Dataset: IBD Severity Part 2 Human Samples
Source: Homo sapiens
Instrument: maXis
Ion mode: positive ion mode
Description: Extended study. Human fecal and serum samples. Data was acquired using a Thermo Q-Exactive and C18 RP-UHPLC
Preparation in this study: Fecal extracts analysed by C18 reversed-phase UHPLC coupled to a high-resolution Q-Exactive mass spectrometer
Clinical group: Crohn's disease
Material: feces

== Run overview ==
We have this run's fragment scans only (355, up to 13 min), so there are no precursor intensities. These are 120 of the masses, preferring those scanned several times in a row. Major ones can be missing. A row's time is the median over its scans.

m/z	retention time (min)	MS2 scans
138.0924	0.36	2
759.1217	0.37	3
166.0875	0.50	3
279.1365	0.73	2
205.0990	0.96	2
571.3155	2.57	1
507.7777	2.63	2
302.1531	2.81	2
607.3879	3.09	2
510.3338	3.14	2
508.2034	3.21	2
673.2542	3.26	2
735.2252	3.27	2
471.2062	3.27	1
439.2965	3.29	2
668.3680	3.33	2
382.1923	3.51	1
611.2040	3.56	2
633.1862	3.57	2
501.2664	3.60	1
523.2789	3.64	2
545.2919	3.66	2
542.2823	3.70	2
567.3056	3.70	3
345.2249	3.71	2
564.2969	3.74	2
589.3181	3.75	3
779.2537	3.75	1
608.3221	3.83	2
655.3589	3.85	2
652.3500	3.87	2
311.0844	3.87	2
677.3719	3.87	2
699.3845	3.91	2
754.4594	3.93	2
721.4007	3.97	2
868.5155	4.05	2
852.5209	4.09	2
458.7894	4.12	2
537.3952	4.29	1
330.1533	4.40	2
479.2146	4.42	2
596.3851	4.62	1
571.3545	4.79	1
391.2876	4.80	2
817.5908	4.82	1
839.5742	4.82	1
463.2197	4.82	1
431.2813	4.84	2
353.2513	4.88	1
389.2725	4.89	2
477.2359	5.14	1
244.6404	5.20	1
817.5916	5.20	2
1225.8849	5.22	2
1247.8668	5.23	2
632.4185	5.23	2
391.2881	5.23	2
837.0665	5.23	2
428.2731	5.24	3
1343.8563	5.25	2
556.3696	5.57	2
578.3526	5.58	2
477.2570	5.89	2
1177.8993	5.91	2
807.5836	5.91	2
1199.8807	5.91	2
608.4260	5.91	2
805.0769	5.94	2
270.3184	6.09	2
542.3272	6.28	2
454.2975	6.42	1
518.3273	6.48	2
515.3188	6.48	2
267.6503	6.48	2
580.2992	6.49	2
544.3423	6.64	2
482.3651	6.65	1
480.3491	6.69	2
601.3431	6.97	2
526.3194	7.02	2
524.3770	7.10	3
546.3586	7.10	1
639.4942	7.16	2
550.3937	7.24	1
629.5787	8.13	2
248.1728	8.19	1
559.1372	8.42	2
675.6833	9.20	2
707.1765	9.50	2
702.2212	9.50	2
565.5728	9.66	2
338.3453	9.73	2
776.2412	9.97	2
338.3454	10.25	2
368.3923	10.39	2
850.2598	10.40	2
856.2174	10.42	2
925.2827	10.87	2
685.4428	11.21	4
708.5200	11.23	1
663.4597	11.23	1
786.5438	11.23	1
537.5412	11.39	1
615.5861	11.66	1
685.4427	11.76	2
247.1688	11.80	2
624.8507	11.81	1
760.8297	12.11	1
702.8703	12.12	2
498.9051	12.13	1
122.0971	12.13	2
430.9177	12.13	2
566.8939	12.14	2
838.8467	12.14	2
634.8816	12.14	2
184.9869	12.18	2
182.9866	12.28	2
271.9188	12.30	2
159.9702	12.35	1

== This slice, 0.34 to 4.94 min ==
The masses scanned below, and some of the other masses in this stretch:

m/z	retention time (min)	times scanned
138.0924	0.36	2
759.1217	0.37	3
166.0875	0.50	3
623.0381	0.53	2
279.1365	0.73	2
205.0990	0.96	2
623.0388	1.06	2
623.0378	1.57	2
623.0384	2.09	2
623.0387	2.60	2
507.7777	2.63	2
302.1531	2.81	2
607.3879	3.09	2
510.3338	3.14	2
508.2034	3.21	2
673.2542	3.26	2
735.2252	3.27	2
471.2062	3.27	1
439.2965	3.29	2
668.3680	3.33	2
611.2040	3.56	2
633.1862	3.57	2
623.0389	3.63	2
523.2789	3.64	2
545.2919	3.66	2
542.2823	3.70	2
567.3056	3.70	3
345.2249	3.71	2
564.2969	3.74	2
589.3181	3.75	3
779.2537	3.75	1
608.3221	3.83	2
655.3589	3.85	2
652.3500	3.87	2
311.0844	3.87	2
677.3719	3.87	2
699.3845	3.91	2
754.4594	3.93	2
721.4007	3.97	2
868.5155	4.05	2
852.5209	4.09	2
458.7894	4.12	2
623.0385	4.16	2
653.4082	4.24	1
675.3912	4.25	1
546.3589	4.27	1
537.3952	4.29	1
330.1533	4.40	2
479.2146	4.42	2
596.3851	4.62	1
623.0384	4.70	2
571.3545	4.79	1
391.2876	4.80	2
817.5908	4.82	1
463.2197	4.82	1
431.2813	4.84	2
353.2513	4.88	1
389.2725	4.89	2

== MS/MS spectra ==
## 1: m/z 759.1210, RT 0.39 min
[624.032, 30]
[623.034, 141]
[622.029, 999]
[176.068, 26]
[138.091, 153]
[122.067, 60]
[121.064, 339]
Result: Low-mass fragments fit 138.091 C8H12NO+, 121.064 C8H9O+. Formula: undetermined. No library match.

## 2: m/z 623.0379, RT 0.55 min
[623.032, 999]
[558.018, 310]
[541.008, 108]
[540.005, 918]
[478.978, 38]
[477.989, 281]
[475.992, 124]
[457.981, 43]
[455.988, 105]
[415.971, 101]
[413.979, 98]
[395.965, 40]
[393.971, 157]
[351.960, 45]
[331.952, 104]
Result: Reads as inorganic or metal-containing ion. This scan alone may not settle the call. Confidence 0.78.

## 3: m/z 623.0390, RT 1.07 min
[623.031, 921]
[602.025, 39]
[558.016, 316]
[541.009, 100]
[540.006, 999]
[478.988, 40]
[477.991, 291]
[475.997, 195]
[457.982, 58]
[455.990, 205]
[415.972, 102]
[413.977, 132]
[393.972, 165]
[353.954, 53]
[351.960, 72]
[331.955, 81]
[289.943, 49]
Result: Reads as inorganic or metal-containing ion. This scan alone may not settle the call. Confidence 0.77.

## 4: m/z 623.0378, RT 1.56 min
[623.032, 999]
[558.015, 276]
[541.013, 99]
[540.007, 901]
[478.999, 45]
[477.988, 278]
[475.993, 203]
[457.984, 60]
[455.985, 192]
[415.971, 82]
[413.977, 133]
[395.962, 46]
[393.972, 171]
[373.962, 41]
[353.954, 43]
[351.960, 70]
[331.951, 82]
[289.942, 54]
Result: Reads as inorganic or metal-containing ion. This scan alone may not settle the call. Confidence 0.78.

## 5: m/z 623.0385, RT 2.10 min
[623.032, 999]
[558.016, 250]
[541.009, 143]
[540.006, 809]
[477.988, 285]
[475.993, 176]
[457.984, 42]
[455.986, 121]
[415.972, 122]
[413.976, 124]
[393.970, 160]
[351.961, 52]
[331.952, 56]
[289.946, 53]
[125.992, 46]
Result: Reads as inorganic or metal-containing ion. This scan alone may not settle the call. Confidence 0.78.

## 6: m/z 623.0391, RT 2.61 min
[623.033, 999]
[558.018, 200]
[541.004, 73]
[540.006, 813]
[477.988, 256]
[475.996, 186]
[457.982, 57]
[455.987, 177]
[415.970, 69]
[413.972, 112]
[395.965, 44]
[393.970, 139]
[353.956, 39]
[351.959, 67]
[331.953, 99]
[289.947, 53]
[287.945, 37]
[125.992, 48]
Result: Reads as inorganic or metal-containing ion. This scan alone may not settle the call. Confidence 0.76.

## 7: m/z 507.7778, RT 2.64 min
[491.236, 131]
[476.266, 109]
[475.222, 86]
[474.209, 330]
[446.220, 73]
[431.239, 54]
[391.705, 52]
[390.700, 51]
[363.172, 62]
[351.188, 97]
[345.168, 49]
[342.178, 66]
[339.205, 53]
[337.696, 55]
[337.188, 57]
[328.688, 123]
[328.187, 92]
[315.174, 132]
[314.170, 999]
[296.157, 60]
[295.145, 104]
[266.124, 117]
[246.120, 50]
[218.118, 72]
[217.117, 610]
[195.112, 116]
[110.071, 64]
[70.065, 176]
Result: Low-mass fragments fit 110.071 C5H8N3+, 70.065 C4H8N+. Formula: undetermined. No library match.

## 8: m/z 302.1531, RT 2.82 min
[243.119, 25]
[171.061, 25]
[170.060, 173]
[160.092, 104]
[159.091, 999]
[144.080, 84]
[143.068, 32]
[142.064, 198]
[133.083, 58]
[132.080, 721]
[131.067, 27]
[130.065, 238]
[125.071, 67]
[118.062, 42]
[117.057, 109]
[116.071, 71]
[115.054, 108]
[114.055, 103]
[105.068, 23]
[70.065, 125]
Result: [M+H]+ of C16H19N3O3; probably trp-pro, NC(Cc1c[nH]c2ccccc12)C(=O)N1CCCC1C(=O)O or a near isomer. Confidence 0.84. Class: Carboxylic acids and derivatives.

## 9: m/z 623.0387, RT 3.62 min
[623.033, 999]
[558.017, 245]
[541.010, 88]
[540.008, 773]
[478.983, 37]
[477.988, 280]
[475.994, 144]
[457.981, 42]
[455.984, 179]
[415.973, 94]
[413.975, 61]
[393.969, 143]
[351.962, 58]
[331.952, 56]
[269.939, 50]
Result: Reads as inorganic or metal-containing ion. This scan alone may not settle the call. Confidence 0.75.

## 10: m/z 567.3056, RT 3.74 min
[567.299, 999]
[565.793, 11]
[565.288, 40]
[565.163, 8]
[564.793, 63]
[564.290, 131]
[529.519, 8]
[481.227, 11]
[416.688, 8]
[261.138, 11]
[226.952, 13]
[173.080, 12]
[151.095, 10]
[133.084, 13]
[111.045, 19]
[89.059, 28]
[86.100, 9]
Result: Low-mass fragments fit 173.080 C8H13O4+, 89.059 C4H9O2+. Formula: undetermined. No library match.

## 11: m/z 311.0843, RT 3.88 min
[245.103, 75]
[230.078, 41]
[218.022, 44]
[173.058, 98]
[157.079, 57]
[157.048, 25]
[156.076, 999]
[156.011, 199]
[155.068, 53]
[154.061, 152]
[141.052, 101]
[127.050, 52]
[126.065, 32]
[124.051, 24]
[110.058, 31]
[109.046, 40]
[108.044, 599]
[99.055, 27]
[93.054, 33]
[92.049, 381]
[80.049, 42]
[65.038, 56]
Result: Likely Sulfadimethoxine, COc1cc(NS(=O)(=O)c2ccc(N)cc2)nc(OC)n1 (C12H14N4O4S, [M+H]+). Confidence 0.77. Class: Benzene and substituted derivatives.
Possible structures for C12H14N4O4S [M+H]+ (probability): Sulfadimethoxine, COc1cc(NS(=O)(=O)c2ccc(N)cc2)nc(OC)n1: 0.77; sulphamoprine, COc1cc(OC)nc(NS(=O)(=O)c2ccc(N)cc2)n1: 0.09; Sulfadoxine, COc1ncnc(NS(=O)(=O)c2ccc(N)cc2)c1OC: 0.05; other: 0.09

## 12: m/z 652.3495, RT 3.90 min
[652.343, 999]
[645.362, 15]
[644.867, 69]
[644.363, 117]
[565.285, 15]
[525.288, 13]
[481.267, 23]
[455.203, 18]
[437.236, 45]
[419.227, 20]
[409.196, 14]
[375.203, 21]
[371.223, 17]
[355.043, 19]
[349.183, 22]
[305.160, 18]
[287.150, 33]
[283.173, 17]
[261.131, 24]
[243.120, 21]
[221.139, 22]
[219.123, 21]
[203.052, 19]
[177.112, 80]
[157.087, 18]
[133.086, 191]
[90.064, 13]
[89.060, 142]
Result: Low-mass fragments fit 89.060 C4H9O2+. Formula: undetermined. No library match.

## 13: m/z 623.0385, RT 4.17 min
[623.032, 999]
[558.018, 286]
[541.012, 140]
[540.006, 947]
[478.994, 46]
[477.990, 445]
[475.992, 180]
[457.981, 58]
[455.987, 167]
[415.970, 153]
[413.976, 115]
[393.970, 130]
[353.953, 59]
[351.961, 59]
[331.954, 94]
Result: Reads as inorganic or metal-containing ion. This scan alone may not settle the call. Confidence 0.78.

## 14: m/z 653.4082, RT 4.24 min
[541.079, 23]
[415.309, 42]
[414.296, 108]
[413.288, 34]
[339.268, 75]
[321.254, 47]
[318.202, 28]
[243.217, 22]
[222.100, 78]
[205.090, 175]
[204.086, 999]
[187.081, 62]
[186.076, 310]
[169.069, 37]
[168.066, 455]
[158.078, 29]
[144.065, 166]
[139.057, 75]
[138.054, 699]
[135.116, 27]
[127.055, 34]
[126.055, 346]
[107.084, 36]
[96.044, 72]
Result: Fragment formulas: 204.086 C8H14NO5+, 168.066 C8H10NO3+, 138.054 C7H8NO2+. [M+H]+ of C34H56N2O10; a weak lead is CC(=O)NC1C(OC2CCC3(C)C(C2)CC(O)C2C3CCC3(C)C(C(C)CCC(=O)NCC(=O)O)CCC23)OC(CO)C(O)C1O or something close to it. Confidence 0.50. Class: Steroids and steroid derivatives.

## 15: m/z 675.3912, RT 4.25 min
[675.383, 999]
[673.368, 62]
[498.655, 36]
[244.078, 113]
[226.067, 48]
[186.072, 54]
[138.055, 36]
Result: Elutes with scan 14, and the two masses fit one molecule, C34H56N2O10, as [M+H]+ there and [M+Na]+ here. The ion is then C34H56N2NaO10+.

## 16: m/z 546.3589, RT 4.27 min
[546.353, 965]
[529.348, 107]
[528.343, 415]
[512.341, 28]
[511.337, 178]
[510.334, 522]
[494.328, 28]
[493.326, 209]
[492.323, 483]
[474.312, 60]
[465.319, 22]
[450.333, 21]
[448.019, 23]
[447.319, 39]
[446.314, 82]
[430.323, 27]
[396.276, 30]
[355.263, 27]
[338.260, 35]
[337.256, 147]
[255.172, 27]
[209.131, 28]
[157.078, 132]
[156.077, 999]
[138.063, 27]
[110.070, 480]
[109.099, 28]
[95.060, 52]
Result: [M+H]+ of C30H47N3O6; best candidate, uncertain: His-CA, CC(CCC(=O)NC(Cc1cnc[nH]1)C(=O)O)C1CCC2C3C(O)CC4CC(O)CCC4(C)C3CC(O)C12C. Confidence 0.52.
Possible structures for C30H47N3O6 [M+H]+ (probability): His-CA, CC(CCC(=O)NC(Cc1cnc[nH]1)C(=O)O)C1CCC2C3C(O)CC4CC(O)CCC4(C)C3CC(O)C12C: 0.52; other: 0.48

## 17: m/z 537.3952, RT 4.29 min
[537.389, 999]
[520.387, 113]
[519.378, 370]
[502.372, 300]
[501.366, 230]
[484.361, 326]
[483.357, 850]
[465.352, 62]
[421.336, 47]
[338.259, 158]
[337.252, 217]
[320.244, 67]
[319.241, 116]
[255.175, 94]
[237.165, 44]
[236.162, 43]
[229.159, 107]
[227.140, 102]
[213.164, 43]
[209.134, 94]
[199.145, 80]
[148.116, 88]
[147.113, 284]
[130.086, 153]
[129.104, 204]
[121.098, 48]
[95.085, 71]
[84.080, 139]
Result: Precursor loses H2O to 519.378, 2 H2O to 501.366, 3 H2O to 483.357. [M+H]+ of C30H52N2O6; best candidate, uncertain: Lys-CA, CC(CCC(=O)NC(CCCCN)C(=O)O)C1CCC2C3C(O)CC4CC(O)CCC4(C)C3CC(O)C12C. Confidence 0.55. Class: Steroids and steroid derivatives.
Possible structures for C30H52N2O6 [M+H]+ (probability): Lys-CA, CC(CCC(=O)NC(CCCCN)C(=O)O)C1CCC2C3C(O)CC4CC(O)CCC4(C)C3CC(O)C12C: 0.55; other: 0.45

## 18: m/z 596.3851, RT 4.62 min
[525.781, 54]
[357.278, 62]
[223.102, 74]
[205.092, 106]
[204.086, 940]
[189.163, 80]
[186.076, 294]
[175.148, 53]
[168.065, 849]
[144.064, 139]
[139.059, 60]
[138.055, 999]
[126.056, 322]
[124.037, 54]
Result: Assigned product ions: 204.086 C8H14NO5+, 168.065 C8H10NO3+, 138.055 C7H8NO2+. [M+H]+ of C32H53NO9; a weak lead is CC(=O)NC1C(OC2CC3C4CCC(C(C)CCC(=O)O)C4(C)CCC3C3(C)CCC(O)CC23)OC(CO)C(O)C1O or something close to it. Confidence 0.52. Class: Steroids and steroid derivatives.
Possible structures for C32H53NO9 [M+H]+ (probability): CC(=O)NC1C(OC2CC3C4CCC(C(C)CCC(=O)O)C4(C)CCC3C3(C)CCC(O)CC23)OC(CO)C(O)C1O: 0.11; CC(=O)NC1C(OC2CCC3(C)C(C2)CC(O)C2C3CCC3(C)C(C(C)CCC(=O)O)CCC23)OC(CO)C(O)C1O: 0.08; CC(=O)NC1C(OC2CC3CC(O)CCC3(C)C3CCC4(C)C(C(C)CCC(=O)O)CCC4C23)OC(CO)C(O)C1O: 0.05; CC(=O)NC1C(OC2CCC3(C)C(CCC4C3CC(O)C3(C)C(C(C)CCC(=O)O)CCC43)C2)OC(CO)C(O)C1O: 0.05; CC(=O)NC1C(OC2CCC3(C)C(C2)C(O)CC2C4CCC(C(C)CCC(=O)O)C4(C)CCC23)OC(CO)C(O)C1O: 0.04; other: 0.67

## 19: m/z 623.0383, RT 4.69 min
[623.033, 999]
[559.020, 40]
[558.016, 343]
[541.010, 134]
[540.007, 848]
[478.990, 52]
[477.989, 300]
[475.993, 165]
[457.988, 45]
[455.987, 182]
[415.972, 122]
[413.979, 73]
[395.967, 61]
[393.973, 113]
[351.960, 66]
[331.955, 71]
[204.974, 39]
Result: Reads as inorganic or metal-containing ion. This scan alone may not settle the call. Confidence 0.78.

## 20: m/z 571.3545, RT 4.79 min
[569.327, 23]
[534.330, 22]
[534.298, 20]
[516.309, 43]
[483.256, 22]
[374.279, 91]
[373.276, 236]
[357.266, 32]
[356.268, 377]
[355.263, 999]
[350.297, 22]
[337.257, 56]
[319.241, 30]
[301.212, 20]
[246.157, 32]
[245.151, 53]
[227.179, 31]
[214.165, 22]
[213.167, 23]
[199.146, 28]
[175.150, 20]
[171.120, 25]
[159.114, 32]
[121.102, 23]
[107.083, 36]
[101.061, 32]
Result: The ion is C30H51O10+. Much of the strong signal is not assigned to this ion.

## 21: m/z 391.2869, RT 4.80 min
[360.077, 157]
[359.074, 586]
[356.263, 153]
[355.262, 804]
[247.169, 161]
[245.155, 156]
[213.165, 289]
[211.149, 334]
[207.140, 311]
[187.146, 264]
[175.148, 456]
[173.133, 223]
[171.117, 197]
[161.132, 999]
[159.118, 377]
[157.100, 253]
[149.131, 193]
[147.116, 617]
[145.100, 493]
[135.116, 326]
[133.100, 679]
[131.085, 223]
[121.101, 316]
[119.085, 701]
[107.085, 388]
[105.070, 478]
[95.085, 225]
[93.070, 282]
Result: Precursor loses 2 H2O to 355.262. C24H39O4+; most likely C24H38O4 as [M+H]+. No structure assigned. Confidence 0.77. Class: Steroids and steroid derivatives.
Possible structures (probability): CC(CCC(=O)O)C1CCC2C3CC(=O)C4CC(O)CCC4(C)C3CCC12C as [M+H]+: 0.16; 3beta,7beta-Dihydroxychol-5-en-24-oic Acid, CC(CCC(=O)O)C1CCC2C3C(O)C=C4CC(O)CCC4(C)C3CCC12C as [M+H]+: 0.06; Muricholic acid, CC(CCC(=O)O)C1CCC2C3C(O)C(O)C4CC(O)CCC4(C)C3CCC12C as [M+H-H2O]+: 0.04; 12alpha-hydroxy-3-oxo-5beta-cholan-24-oate, CC(CCC(=O)O)C1CCC2C3CCC4CC(=O)CCC4(C)C3CC(O)C12C as [M+H]+: 0.04; other: 0.70

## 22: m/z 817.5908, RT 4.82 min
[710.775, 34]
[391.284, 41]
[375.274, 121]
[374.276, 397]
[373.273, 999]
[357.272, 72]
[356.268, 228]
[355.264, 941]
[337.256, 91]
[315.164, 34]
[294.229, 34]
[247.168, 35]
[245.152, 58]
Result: Fragment formulas: 373.273 C24H37O3+, 337.256 C17H37O6+. The ion is C48H81O10+.

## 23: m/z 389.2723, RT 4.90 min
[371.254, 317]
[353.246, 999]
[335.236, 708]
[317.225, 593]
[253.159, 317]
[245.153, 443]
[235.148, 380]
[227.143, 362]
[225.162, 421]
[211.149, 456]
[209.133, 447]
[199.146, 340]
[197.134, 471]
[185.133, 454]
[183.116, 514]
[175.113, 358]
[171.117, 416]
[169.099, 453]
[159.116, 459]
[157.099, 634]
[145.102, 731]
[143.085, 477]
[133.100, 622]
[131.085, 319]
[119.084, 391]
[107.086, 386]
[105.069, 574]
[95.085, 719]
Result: Precursor loses 2 H2O to 353.246, 3 H2O to 335.236. The ion is C24H37O4+. Confidence 0.98. Class: Steroids and steroid derivatives. This scan alone may not settle the call.
Possible structures (probability): 3-Dehydrocholic acid, CC(CCC(=O)O)C1CCC2C3C(O)CC4CC(=O)CCC4(C)C3CC(O)C12C as [M+H-H2O]+: 0.13; 3,12-Diketocholanic acid, CC(CCC(=O)O)C1CCC2C3CCC4CC(=O)CCC4(C)C3CC(=O)C12C as [M+H]+: 0.06; CC(CCC(=O)O)C1CCC2C3C(O)CC4(O)CC(O)CCC4(C)C3CC(O)C12C as [M+H-2H2O]+: 0.04; CC(CCC(=O)O)C1CCC2C3C(O)C(O)C4CC(O)CCC4(C)C3CC(O)C12C as [M+H-2H2O]+: 0.04; 1beta-Hydroxycholic acid, CC(CCC(=O)O)C1CCC2C3C(O)CC4CC(O)CC(O)C4(C)C3CC(O)C12C as [M+H-2H2O]+: 0.03; other: 0.70

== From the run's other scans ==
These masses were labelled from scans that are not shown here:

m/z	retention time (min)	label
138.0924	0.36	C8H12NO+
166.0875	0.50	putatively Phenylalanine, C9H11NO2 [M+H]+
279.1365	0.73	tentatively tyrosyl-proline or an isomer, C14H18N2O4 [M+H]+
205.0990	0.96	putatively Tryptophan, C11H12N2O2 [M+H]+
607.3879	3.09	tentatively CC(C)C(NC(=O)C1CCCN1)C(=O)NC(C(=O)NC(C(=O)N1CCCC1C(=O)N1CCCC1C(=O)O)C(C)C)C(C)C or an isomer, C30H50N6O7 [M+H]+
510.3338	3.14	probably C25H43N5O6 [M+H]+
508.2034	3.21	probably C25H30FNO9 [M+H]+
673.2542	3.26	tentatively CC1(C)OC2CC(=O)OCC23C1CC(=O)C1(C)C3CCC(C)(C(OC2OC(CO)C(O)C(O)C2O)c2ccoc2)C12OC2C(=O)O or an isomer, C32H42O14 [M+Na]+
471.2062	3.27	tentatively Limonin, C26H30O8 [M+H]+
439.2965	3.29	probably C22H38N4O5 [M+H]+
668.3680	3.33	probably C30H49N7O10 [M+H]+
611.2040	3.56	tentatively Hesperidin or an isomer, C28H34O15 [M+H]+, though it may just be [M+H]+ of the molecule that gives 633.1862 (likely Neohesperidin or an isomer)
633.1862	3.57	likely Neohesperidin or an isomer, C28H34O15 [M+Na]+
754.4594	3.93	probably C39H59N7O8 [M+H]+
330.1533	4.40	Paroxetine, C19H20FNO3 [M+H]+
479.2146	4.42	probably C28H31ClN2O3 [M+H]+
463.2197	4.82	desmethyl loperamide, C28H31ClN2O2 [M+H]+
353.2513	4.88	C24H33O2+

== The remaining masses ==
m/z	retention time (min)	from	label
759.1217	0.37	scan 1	not assigned
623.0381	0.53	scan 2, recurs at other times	probably an inorganic or metal-containing ion (perhaps background, or a peak's tail)
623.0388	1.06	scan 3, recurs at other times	probably an inorganic or metal-containing ion (perhaps background, or a peak's tail)
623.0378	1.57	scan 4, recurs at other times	probably an inorganic or metal-containing ion (perhaps background, or a peak's tail)
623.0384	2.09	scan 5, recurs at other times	probably an inorganic or metal-containing ion (perhaps background, or a peak's tail)
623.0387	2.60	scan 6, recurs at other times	probably an inorganic or metal-containing ion (perhaps background, or a peak's tail)
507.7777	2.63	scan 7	not assigned
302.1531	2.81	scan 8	likely trp-pro or an isomer, C16H19N3O3 [M+H]+
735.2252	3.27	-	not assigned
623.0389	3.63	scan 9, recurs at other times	probably an inorganic or metal-containing ion (perhaps background, or a peak's tail)
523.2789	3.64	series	likely an ethoxylated polymer, one of a series with steps of C2H4O
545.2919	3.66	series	likely an ethoxylated polymer, one of a series with steps of C2H4O
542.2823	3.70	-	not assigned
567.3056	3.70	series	likely an ethoxylated polymer, one of a series with steps of C2H4O
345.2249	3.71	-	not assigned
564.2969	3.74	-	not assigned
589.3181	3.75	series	likely an ethoxylated polymer, one of a series with steps of C2H4O
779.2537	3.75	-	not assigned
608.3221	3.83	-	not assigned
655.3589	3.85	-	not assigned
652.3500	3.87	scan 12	not assigned
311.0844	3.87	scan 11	likely Sulfadimethoxine, C12H14N4O4S [M+H]+, often an added standard
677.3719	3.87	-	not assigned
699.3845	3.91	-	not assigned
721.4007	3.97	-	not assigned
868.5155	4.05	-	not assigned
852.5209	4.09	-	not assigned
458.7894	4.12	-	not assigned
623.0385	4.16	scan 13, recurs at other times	probably an inorganic or metal-containing ion (perhaps background, or a peak's tail)
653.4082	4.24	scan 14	tentatively CC(=O)NC1C(OC2CCC3(C)C(C2)CC(O)C2C3CCC3(C)C(C(C)CCC(=O)NCC(=O)O)CCC23)OC(CO)C(O)C1O or an isomer, C34H56N2O10 [M+H]+
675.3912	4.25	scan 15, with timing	probably [M+Na]+ of the molecule that gives 653.4082 (C34H56N2O10)
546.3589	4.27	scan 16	tentatively His-CA, C30H47N3O6 [M+H]+
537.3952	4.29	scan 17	tentatively Lys-CA, C30H52N2O6 [M+H]+
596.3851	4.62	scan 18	tentatively CC(=O)NC1C(OC2CC3C4CCC(C(C)CCC(=O)O)C4(C)CCC3C3(C)CCC(O)CC23)OC(CO)C(O)C1O or an isomer, C32H53NO9 [M+H]+
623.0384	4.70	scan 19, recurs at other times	probably an inorganic or metal-containing ion (perhaps background, or a peak's tail)
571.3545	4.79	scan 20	probably C30H51O10+ (the spectrum may be mixed)
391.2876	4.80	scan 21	probably C24H38O4 [M+H]+
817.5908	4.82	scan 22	probably C48H81O10+
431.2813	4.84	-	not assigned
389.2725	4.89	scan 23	probably C24H37O4+

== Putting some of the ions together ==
- At 4.24 min, 2 masses probably come from one molecule, tentatively CC(=O)NC1C(OC2CCC3(C)C(C2)CC(O)C2C3CCC3(C)C(C(C)CCC(=O)NCC(=O)O)CCC23)OC(CO)C(O)C1O or an isomer (C34H56N2O10): 653.4082 [M+H]+ and 675.3912 [M+Na]+.